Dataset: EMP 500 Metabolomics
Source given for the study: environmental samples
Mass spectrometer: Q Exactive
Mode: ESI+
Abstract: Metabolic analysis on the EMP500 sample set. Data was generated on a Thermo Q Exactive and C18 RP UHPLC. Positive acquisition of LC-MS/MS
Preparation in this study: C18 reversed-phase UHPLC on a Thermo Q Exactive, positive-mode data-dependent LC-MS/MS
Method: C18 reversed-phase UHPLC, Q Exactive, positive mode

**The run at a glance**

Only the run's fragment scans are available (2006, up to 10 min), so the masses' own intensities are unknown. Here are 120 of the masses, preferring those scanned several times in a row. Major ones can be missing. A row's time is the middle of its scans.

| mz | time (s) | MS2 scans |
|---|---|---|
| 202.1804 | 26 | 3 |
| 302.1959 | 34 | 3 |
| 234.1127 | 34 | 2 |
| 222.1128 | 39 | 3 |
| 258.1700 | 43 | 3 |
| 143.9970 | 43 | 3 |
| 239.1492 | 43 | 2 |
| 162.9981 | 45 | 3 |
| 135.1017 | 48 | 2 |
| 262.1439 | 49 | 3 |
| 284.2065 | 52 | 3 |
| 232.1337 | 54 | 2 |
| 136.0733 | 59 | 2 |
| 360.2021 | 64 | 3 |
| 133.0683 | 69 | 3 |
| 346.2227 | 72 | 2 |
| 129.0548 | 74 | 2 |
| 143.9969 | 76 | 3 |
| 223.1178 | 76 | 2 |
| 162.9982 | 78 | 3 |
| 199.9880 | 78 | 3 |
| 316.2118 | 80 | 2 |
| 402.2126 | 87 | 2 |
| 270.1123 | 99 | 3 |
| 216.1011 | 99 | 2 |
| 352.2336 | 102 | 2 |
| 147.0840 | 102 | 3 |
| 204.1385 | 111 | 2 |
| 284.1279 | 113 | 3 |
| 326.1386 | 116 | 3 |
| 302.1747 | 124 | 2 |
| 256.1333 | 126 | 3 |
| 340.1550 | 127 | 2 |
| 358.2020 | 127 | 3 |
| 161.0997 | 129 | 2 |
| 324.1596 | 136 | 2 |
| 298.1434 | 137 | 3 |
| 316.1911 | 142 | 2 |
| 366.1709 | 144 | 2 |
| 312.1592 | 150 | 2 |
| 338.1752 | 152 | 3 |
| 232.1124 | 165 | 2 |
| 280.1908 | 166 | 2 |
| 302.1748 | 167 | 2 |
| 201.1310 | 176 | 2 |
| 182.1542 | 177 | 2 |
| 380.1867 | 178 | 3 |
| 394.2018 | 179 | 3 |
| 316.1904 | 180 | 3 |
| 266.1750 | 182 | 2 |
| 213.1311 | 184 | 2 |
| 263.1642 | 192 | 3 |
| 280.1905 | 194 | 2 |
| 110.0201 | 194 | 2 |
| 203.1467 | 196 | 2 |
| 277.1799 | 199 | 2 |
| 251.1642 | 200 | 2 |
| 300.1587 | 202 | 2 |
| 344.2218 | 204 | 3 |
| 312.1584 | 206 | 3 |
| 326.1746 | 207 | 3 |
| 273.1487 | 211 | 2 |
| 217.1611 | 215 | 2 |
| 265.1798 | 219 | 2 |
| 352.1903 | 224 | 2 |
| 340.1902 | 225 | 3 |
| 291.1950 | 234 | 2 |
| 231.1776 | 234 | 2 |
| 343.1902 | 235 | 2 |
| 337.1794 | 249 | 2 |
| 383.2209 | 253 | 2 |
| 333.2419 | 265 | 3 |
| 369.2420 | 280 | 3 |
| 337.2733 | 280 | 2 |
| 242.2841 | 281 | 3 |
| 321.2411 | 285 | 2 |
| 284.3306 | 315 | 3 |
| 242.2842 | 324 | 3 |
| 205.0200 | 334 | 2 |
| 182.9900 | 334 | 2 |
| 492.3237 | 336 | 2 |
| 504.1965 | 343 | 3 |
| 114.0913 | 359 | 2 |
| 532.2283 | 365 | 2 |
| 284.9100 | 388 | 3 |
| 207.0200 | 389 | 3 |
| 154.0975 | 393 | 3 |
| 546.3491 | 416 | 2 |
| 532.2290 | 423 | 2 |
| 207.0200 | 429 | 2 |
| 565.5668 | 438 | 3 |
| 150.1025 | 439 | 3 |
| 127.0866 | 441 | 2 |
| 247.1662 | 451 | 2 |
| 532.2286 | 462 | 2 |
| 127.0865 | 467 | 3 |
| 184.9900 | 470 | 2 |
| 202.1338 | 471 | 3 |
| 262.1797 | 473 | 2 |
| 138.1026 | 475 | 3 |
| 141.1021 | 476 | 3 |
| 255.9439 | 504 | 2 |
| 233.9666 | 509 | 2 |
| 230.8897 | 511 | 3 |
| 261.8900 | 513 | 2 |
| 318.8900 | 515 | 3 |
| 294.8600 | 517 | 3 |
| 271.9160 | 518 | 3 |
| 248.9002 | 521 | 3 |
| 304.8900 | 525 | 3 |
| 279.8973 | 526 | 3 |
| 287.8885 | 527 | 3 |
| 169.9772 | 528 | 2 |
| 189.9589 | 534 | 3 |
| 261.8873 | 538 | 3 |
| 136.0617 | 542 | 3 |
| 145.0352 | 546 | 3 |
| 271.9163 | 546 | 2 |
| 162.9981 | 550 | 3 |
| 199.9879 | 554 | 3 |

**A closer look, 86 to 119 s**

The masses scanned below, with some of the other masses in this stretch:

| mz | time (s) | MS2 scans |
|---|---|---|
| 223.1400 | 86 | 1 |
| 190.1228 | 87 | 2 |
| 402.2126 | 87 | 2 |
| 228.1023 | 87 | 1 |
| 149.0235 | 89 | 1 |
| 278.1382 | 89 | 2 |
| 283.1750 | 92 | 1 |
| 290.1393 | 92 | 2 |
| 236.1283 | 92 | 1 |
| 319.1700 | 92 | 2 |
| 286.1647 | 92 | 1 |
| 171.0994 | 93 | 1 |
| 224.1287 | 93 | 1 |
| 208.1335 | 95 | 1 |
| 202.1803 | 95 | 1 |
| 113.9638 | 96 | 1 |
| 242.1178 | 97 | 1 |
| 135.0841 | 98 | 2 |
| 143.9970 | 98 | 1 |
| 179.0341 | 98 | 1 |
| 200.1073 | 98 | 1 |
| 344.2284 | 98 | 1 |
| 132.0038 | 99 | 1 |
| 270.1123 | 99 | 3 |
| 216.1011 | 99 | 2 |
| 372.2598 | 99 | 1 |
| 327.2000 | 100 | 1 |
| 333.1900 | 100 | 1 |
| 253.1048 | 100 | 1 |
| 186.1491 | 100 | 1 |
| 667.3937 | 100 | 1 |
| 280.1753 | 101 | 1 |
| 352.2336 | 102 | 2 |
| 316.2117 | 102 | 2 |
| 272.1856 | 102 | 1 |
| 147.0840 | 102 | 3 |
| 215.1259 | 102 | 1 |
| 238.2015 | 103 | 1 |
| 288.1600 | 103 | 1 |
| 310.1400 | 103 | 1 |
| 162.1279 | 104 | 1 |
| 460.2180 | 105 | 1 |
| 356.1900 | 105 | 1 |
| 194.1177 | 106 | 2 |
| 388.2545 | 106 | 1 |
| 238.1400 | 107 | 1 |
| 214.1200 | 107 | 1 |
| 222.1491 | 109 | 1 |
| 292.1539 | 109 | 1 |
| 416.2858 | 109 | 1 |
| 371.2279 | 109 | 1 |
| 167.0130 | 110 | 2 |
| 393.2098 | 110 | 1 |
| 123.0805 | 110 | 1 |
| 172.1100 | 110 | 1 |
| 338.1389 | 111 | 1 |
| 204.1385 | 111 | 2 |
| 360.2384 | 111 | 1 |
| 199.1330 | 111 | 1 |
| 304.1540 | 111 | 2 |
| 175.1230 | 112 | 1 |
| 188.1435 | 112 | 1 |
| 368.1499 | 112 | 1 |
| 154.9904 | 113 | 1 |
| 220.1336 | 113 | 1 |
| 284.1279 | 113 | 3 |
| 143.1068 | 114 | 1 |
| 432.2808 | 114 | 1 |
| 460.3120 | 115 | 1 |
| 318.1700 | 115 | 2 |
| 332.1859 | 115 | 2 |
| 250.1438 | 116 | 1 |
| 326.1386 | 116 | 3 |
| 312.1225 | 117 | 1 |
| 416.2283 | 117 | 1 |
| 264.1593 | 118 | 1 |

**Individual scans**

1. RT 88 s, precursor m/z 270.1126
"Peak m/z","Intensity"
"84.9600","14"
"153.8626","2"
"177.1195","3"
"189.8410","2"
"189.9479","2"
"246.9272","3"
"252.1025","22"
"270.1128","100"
Best ion formula, uncertain: C16H16NO3+.

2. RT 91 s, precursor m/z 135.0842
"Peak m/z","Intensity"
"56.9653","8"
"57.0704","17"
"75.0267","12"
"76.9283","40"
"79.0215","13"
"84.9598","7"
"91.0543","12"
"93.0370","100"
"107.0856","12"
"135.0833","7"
Ion C6H15OS+, likely [M+H]+ of C6H14OS; structure open.
Peak formulas, by exact mass: m/z 57.0704 C4H9+ loss of C2H6OS; m/z 75.0267 C3H7S+ loss of C3H8O; m/z 79.0215 C2H7OS+ loss of C4H8; m/z 93.0370 C3H9OS+ loss of C3H6; m/z 135.0833 precursor

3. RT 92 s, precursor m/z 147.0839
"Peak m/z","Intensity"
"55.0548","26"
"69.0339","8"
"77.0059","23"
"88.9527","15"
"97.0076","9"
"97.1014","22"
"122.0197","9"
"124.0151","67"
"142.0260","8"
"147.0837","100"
Ion C7H15OS+, likely [M+H]+ of C7H14OS; structure open.

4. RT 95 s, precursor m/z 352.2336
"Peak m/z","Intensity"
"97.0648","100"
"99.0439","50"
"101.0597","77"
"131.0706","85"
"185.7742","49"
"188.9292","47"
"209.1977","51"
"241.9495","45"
Ion C16H34NO7+, likely [M+NH4]+ of C16H30O7; structure open.
Peak formulas, by exact mass: m/z 97.0648 C6H9O+; m/z 99.0439 C5H7O2+; m/z 101.0597 C5H9O2+; m/z 131.0706 C6H11O3+
Chance of each structure for C16H30O7 [M+NH4]+: C=CCOCC1COCCOCCOCCOCCOCCO1 12%; none of these 88%

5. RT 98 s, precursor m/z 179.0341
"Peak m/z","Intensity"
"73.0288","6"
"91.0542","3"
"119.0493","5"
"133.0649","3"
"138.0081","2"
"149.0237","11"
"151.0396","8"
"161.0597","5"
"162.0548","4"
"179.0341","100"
Composition C9H7O4+; not identified further.
Peak formulas, by exact mass: m/z 91.0542 C7H7+ loss of C2O4; m/z 149.0237 C8H5O3+ loss of CH2O; m/z 151.0396 C8H7O3+ loss of CO; m/z 179.0341 precursor

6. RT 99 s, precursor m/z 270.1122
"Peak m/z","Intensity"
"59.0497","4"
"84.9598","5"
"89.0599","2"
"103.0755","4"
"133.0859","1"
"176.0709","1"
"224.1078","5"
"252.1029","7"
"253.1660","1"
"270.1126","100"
Best ion formula, uncertain: C16H16NO3+.
Peak formulas, by exact mass: m/z 59.0497 C3H7O+; m/z 176.0709 C10H10NO2+ loss of C6H6O; m/z 224.1078 C15H14NO+ loss of CH2O2; m/z 252.1029 C16H14NO2+ loss of H2O; m/z 270.1126 precursor
Chance of each structure for C16H15NO3 [M+H]+: alpha-(4-methoxyphenyl)-6-methyl-2-pyridineacrylic acid, COc1ccc(C(=Cc2cccc(C)n2)C(=O)O)cc1 17%; none of these 83%

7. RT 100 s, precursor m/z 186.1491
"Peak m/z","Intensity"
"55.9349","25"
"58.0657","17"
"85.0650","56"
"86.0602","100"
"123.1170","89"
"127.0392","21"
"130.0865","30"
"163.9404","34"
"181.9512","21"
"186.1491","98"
Composition C10H20NO2+; not identified further.
Peak formulas, by exact mass: m/z 58.0657 C3H8N+; m/z 85.0650 C5H9O+; m/z 86.0602 C4H8NO+; m/z 123.1170 C9H15+ loss of CH5NO2; m/z 130.0865 C6H12NO2+ loss of C4H8; m/z 186.1491 precursor

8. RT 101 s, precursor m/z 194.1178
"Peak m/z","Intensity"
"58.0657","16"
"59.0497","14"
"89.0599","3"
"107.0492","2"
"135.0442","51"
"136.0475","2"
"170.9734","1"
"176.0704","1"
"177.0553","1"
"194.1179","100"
Ion C11H16NO2+, likely [M]+ of C11H16NO2; structure open.
Peak formulas, by exact mass: m/z 58.0657 C3H8N+; m/z 59.0497 C3H7O+; m/z 107.0492 C7H7O+ loss of C4H9NO; m/z 135.0442 C8H7O2+ loss of C3H9N; m/z 194.1179 precursor
Chance of each structure for C11H16NO2 [M]+: (4-carboxyphenyl)methyl-trimethylazanium, C[N+](C)(C)Cc1ccc(C(=O)O)cc1 57%; (3-carboxyphenyl)methyl-trimethylazanium, C[N+](C)(C)Cc1cccc(C(=O)O)c1 6%; none of these 37%

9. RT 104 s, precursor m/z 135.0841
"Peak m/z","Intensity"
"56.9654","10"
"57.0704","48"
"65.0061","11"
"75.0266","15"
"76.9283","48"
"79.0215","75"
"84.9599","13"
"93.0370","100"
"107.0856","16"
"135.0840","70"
Ion C6H15OS+, likely [M+H]+ of C6H14OS; structure open.
Peak formulas, by exact mass: m/z 57.0704 C4H9+ loss of C2H6OS; m/z 65.0061 CH5OS+ loss of C5H10; m/z 75.0266 C3H7S+ loss of C3H8O; m/z 79.0215 C2H7OS+ loss of C4H8; m/z 93.0370 C3H9OS+ loss of C3H6; m/z 135.0840 precursor

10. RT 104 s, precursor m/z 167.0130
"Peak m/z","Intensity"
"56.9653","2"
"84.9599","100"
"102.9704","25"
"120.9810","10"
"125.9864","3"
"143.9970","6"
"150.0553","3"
Probably not a sample metabolite as such: calcium adduct ion, CaC5H7N2O2+.

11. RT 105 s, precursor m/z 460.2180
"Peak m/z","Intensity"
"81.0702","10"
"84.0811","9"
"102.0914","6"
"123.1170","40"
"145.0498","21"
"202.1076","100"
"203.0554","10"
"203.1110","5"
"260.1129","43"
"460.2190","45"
Best ion formula, uncertain: C21H34NO10+.
Peak formulas, by exact mass: m/z 81.0702 C6H9+; m/z 84.0811 C5H10N+; m/z 102.0914 C5H12NO+; m/z 123.1170 C9H15+; m/z 145.0498 C6H9O4+; m/z 202.1076 C9H16NO4+; m/z 203.0554 C8H11O6+; m/z 260.1129 C11H18NO6+; m/z 460.2190 precursor
Chance of each structure for C21H33NO10 [M+H]+: CC1(C)CC(OC(=O)CCC(=O)O)CC(C)(C)N1CCOC(=O)CCC(=O)OCC(=O)O (in silico) 11%; none of these 89%

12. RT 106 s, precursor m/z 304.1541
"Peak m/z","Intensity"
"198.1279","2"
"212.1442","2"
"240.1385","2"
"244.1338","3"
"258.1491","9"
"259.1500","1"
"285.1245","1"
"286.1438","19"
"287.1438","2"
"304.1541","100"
Ion C17H22NO4+, likely [M+H]+ of C17H21NO4; structure open.
Peak formulas, by exact mass: m/z 198.1279 C14H16N+; m/z 212.1442 C15H18N+ loss of C2H4O4; m/z 240.1385 C16H18NO+ loss of CH2O2 + H2O; m/z 244.1338 C15H18NO2+ loss of C2H4O2; m/z 258.1491 C16H20NO2+ loss of CH2O2; m/z 286.1438 C17H20NO3+ loss of H2O; m/z 304.1541 precursor
Chance of each structure for C17H21NO4 [M+H]+: CN1CCC23C4=C5CCC(O)=C4OC2C(=O)CCC3(O)C1C5 12%; none of these 88%

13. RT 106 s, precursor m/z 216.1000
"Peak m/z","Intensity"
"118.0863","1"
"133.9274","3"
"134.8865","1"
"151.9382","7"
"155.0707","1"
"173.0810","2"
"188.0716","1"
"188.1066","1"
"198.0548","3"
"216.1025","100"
Fragments with one fitting formula: 155.0707 C8H11O3+. Formula: undetermined. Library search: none.

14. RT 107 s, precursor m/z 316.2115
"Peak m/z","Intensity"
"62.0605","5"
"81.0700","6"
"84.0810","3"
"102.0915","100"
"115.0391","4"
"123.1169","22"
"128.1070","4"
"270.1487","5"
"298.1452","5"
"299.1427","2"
Ion C16H30NO5+, likely [M+H]+ of C16H29NO5; structure open. Likely class: Fatty Acyls.
Peak formulas, by exact mass: m/z 62.0605 C2H8NO+; m/z 81.0700 C6H9+; m/z 102.0915 C5H12NO+; m/z 115.0391 C5H7O3+; m/z 123.1169 C9H15+
Chance of each structure for C16H29NO5 [M+H]+: COC(=O)CCC(=O)OCCN1C(C)(C)CC(O)CC1(C)C 11%; CC1(C)CC(OC(=O)CCCC(=O)O)CC(C)(C)N1CCO (in silico) 3%; COC(=O)CCC(=O)OC1CC(C)(C)N(CCO)C(C)(C)C1 (in silico) 3%; none of these 83%

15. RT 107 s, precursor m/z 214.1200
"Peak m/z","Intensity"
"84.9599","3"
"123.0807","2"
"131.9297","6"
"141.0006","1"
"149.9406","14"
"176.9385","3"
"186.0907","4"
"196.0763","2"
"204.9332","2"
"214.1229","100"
Formula: undetermined. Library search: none.

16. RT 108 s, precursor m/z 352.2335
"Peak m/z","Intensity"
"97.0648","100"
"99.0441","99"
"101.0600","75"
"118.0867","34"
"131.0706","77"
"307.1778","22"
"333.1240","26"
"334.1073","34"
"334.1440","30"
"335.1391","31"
Composition C16H34NO7+; not identified further.
Peak formulas, by exact mass: m/z 97.0648 C6H9O+; m/z 99.0441 C5H7O2+; m/z 101.0600 C5H9O2+; m/z 131.0706 C6H11O3+

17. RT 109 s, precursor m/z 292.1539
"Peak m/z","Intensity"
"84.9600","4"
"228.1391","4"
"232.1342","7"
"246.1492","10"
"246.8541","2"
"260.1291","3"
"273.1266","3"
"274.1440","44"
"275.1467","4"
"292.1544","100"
Ion C16H22NO4+, likely [M+H]+ of C16H21NO4; structure open.
Peak formulas, by exact mass: m/z 228.1391 C15H18NO+ loss of CH2O2 + H2O; m/z 232.1342 C14H18NO2+ loss of C2H4O2; m/z 246.1492 C15H20NO2+ loss of CH2O2; m/z 260.1291 C15H18NO3+ loss of CH4O; m/z 274.1440 C16H20NO3+ loss of H2O; m/z 292.1544 precursor
Chance of each structure for C16H21NO4 [M+H]+: O=C1CC2CC3C(=O)C4(O)N5CCCC13C4(C2)C(O)CC5 10%; O=C1C=C2C(O)(CCCN3CCC4=CCC(O)CC423)CO1 4%; none of these 86%

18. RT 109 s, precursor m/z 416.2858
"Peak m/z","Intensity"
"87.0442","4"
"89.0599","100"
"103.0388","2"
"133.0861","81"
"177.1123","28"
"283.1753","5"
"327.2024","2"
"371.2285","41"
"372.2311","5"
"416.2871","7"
Ion C18H42NO9+, likely [M+NH4]+ of C18H38O9; structure open. Likely class: Organooxygen compounds.
Peak formulas, by exact mass: m/z 87.0442 C4H7O2+; m/z 89.0599 C4H9O2+; m/z 133.0861 C6H13O3+; m/z 177.1123 C8H17O4+; m/z 283.1753 C12H27O7+; m/z 371.2285 C16H35O9+ loss of C2H7N; m/z 416.2871 precursor
Chance of each structure for C18H38O9 [M+NH4]+: 3,6,9,12,15,18,21,24-octaoxahexacosan-1-ol, CCOCCOCCOCCOCCOCCOCCOCCOCCO 41%; none of these 59%

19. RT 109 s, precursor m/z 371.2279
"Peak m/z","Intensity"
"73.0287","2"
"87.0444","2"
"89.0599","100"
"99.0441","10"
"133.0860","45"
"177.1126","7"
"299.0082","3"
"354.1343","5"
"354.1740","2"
Likely Octaethylene glycol, OCCOCCOCCOCCOCCOCCOCCOCCO (C16H34O9, [M+H]+). Likely class: Organooxygen compounds.
Peak formulas, by exact mass: m/z 89.0599 C4H9O2+ (*CCOCCO); m/z 99.0441 C5H7O2+; m/z 133.0860 C6H13O3+ (*CCOCCOCCO); m/z 177.1126 C8H17O4+ (*CCOCCOCCOCCO)
Chance of each structure for C16H34O9 [M+H]+: Octaethylene glycol, OCCOCCOCCOCCOCCOCCOCCOCCO 72%; none of these 28%

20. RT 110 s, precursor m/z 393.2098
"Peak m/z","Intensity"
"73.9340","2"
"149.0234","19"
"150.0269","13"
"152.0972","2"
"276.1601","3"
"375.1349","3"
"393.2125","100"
Elutes with scan 19, and together they fit one molecule, C16H34O9, as [M+H]+ there and [M+Na]+ here. That would make the ion C16H34NaO9+.

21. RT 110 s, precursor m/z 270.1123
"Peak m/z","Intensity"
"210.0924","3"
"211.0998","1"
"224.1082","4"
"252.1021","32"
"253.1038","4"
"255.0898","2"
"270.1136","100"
Composition C16H16NO3+; not identified further.
Peak formulas, by exact mass: m/z 210.0924 C14H12NO+ loss of C2H4O2; m/z 224.1082 C15H14NO+ loss of CH2O2; m/z 252.1021 C16H14NO2+ loss of H2O; m/z 270.1136 precursor

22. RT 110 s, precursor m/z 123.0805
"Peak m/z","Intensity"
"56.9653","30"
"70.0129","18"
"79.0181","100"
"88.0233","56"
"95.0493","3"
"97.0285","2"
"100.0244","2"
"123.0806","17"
Composition C8H11O+; not identified further. A better scan would help confirm this.

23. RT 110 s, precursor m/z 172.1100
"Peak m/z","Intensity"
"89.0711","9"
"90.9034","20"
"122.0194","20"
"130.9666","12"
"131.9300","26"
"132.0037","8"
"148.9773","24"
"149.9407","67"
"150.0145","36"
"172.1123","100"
Fragments with one fitting formula: 89.0711 C3H9N2O+. Formula: undetermined. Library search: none.

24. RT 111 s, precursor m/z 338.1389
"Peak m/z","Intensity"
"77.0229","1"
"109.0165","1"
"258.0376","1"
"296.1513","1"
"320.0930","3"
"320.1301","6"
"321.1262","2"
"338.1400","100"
Best ion formula, uncertain: C20H20NO4+.
Peak formulas, by exact mass: m/z 77.0229 C2H5O3+; m/z 109.0165 C5H3NO2+•; m/z 320.1301 C20H18NO3+ loss of H2O; m/z 338.1400 precursor

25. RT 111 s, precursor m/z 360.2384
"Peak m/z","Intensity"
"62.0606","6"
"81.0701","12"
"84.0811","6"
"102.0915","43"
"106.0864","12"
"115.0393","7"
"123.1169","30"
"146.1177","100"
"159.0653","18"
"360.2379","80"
Ion C18H34NO6+, likely [M+H]+ of C18H33NO6; structure open.
Peak formulas, by exact mass: m/z 62.0606 C2H8NO+; m/z 81.0701 C6H9+; m/z 84.0811 C5H10N+; m/z 102.0915 C5H12NO+; m/z 106.0864 C4H12NO2+; m/z 115.0393 C5H7O3+; m/z 123.1169 C9H15+; m/z 146.1177 C7H16NO2+; m/z 159.0653 C7H11O4+; m/z 360.2379 precursor
Chance of each structure for C18H33NO6 [M+H]+: COC(=O)CCC(=O)OC1CC(C)(C)N(OCC(C)(C)O)C(C)(C)C1 4%; CC(C)(O)CON1C(C)(C)CC(OC(=O)CCCC(=O)O)CC1(C)C 3%; CC1(C)CC(O)CC(C)(C)N1CCOCCOC(=O)CCCC(=O)O (in silico) 3%; none of these 90%

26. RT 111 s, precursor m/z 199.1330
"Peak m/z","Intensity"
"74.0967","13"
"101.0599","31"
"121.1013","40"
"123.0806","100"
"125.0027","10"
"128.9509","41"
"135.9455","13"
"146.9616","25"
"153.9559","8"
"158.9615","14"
Ion C11H19O3+, likely [M+H]+ of C11H18O3; structure open.
Peak formulas, by exact mass: m/z 101.0599 C5H9O2+ loss of C6H10O; m/z 121.1013 C9H13+ loss of C2H6O3; m/z 123.0806 C8H11O+ loss of C3H8O2

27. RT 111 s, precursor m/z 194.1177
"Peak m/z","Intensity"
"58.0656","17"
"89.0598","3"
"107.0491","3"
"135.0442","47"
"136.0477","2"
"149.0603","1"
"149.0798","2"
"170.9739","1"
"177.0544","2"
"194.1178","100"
Ion C11H16NO2+, likely [M]+ of C11H16NO2; structure open.
Peak formulas, by exact mass: m/z 58.0656 C3H8N+; m/z 107.0491 C7H7O+ loss of C4H9NO; m/z 135.0442 C8H7O2+ loss of C3H9N; m/z 194.1178 precursor
Chance of each structure for C11H16NO2 [M]+: (4-carboxyphenyl)methyl-trimethylazanium, C[N+](C)(C)Cc1ccc(C(=O)O)cc1 57%; (3-carboxyphenyl)methyl-trimethylazanium, C[N+](C)(C)Cc1cccc(C(=O)O)c1 6%; none of these 37%

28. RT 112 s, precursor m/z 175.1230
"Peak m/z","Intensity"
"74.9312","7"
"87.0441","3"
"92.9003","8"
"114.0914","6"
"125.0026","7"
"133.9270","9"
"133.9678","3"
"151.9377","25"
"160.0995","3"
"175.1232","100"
Best ion formula, uncertain: C11H15N2+.

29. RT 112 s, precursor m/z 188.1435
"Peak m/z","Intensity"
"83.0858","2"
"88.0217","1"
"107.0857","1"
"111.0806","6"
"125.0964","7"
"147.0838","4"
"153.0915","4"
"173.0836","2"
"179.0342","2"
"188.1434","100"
Composition C13H18N+; not identified further. A better scan would help confirm this.

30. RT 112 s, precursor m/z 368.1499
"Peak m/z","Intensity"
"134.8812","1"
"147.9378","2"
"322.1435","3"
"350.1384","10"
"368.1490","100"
Composition C21H22NO5+; not identified further.
Peak formulas, by exact mass: m/z 322.1435 C20H20NO3+ loss of CH2O2; m/z 350.1384 C21H20NO4+ loss of H2O; m/z 368.1490 precursor

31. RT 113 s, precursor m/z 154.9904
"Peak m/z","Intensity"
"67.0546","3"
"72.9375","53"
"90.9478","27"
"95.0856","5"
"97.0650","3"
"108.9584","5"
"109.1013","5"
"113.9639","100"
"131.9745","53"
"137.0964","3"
Likely inorganic or metal-containing ion.

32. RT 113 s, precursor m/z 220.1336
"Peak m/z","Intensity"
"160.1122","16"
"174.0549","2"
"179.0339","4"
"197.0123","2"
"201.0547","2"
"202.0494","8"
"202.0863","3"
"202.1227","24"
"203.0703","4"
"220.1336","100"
Composition C13H18NO2+; not identified further.
Peak formulas, by exact mass: m/z 160.1122 C11H14N+ loss of C2H4O2; m/z 202.1227 C13H16NO+ loss of H2O; m/z 220.1336 precursor

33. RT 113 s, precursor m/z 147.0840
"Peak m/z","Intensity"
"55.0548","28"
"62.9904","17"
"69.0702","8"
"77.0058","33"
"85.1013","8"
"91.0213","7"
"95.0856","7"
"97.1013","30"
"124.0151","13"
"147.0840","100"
Ion C7H15OS+, likely [M+H]+ of C7H14OS; structure open.
Peak formulas, by exact mass: m/z 55.0548 C4H7+ loss of C3H8OS; m/z 62.9904 CH3OS+ loss of C6H12; m/z 69.0702 C5H9+ loss of C2H6OS; m/z 77.0058 C2H5OS+ loss of C5H10; m/z 85.1013 C6H13+ loss of CH2OS; m/z 91.0213 C3H7OS+ loss of C4H8; m/z 95.0856 C7H11+; m/z 97.1013 C7H13+ loss of H2OS; m/z 147.0840 precursor

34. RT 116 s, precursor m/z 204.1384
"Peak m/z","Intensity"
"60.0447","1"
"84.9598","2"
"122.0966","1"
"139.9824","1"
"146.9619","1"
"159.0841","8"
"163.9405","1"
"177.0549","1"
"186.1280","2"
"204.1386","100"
Best ion formula, uncertain: C13H18NO+.

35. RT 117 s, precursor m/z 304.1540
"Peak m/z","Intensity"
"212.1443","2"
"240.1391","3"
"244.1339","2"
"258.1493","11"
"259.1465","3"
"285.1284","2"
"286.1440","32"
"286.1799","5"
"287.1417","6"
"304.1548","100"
Ion C17H22NO4+, likely [M+H]+ of C17H21NO4; structure open.
Peak formulas, by exact mass: m/z 212.1443 C15H18N+ loss of C2H4O4; m/z 240.1391 C16H18NO+ loss of CH2O2 + H2O; m/z 244.1339 C15H18NO2+ loss of C2H4O2; m/z 258.1493 C16H20NO2+ loss of CH2O2; m/z 286.1440 C17H20NO3+ loss of H2O; m/z 304.1548 precursor
Chance of each structure for C17H21NO4 [M+H]+: CN1CCC23C4=C5CCC(O)=C4OC2C(=O)CCC3(O)C1C5 12%; none of these 88%

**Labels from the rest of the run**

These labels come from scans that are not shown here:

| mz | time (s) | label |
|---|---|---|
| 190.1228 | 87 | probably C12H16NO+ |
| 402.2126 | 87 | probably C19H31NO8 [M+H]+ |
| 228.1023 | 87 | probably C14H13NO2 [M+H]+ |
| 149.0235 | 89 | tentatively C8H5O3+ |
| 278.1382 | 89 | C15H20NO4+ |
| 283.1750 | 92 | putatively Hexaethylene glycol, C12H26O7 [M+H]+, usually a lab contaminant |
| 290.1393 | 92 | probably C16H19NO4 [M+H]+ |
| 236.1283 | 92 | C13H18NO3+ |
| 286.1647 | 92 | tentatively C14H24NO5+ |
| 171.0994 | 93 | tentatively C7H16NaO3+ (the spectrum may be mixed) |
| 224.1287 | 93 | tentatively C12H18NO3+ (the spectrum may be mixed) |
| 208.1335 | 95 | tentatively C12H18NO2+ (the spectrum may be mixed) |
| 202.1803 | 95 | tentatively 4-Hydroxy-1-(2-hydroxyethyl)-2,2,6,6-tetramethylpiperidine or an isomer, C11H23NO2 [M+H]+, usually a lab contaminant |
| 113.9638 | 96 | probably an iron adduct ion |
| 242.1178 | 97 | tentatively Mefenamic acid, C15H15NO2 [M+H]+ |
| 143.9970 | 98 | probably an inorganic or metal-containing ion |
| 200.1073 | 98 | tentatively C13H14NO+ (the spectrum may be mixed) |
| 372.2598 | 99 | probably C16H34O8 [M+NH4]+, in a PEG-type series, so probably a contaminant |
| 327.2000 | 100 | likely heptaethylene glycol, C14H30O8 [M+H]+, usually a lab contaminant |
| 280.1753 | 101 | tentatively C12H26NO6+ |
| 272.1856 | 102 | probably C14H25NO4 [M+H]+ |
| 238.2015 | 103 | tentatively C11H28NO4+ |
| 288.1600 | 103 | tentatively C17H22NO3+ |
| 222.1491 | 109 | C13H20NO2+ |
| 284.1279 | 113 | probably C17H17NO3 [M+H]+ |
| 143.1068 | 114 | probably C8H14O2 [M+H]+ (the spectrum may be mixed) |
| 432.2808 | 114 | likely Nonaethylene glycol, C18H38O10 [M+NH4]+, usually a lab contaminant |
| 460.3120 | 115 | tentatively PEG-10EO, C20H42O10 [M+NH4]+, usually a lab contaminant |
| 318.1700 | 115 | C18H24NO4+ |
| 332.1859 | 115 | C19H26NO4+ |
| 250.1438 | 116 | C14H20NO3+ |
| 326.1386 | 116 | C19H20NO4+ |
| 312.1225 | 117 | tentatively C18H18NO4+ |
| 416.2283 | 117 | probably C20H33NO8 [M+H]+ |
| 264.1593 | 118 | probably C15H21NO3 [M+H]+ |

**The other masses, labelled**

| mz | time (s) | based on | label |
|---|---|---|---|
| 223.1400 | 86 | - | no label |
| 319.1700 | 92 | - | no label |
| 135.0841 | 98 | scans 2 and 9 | probably C6H14OS [M+H]+ |
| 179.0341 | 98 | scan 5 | C9H7O4+ |
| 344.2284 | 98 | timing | probably [M+NH4]+ of the molecule that gives 327.2000 (likely heptaethylene glycol), usually a lab contaminant |
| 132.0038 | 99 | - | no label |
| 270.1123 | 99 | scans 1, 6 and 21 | tentatively C16H16NO3+ |
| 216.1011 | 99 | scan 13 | no label |
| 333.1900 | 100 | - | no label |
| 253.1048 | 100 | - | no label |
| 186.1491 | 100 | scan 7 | C10H20NO2+ |
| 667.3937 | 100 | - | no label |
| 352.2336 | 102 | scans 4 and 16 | probably C16H30O7 [M+NH4]+ |
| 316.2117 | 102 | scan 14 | probably C16H29NO5 [M+H]+ |
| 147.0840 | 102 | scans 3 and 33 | probably C7H14OS [M+H]+ |
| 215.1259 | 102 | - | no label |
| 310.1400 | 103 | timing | probably [M+K]+ of the molecule that gives 272.1856 (C14H25NO4) |
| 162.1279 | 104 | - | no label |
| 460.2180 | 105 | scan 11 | tentatively C21H34NO10+ |
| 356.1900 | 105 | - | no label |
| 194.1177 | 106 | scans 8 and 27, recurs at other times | probably C11H16NO2 [M]+ (perhaps background, or a peak's tail) |
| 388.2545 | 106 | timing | probably [M+NH4]+ of the molecule that gives 371.2279 (likely Octaethylene glycol), usually a lab contaminant |
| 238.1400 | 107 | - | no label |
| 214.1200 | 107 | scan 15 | no label |
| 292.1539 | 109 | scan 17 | probably C16H21NO4 [M+H]+ |
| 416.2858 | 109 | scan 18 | probably C18H38O9 [M+NH4]+, in a PEG-type series, so probably a contaminant |
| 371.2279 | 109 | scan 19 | likely Octaethylene glycol, C16H34O9 [M+H]+, usually a lab contaminant |
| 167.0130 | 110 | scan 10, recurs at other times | probably a calcium adduct ion (perhaps background, or a peak's tail) |
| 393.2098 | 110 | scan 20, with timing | probably [M+Na]+ of the molecule that gives 371.2279 (likely Octaethylene glycol), usually a lab contaminant |
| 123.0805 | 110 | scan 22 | probably C8H11O+ |
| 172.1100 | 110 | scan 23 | no label |
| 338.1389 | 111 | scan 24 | tentatively C20H20NO4+ |
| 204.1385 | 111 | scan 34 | tentatively C13H18NO+ |
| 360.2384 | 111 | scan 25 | probably C18H33NO6 [M+H]+ |
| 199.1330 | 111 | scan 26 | probably C11H18O3 [M+H]+ |
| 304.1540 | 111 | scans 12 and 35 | probably C17H21NO4 [M+H]+ |
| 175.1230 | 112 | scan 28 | tentatively C11H15N2+ |
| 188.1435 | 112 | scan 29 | probably C13H18N+ |
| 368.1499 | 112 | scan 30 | C21H22NO5+ |
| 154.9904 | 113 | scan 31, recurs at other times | probably an inorganic or metal-containing ion (perhaps background, or a peak's tail) |
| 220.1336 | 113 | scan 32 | C13H18NO2+ |

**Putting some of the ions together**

- At 100 s, 2 masses probably come from one molecule, likely heptaethylene glycol (C14H30O8), usually a lab contaminant: 327.2000 [M+H]+ and 344.2284 [M+NH4]+.
- At 102 s, 2 masses probably come from one molecule, C14H25NO4: 272.1856 [M+H]+ and 310.1400 [M+K]+.
- At 109 s, 3 masses probably come from one molecule, likely Octaethylene glycol (C16H34O9), usually a lab contaminant: 371.2279 [M+H]+, 393.2098 [M+Na]+ and 388.2545 [M+NH4]+.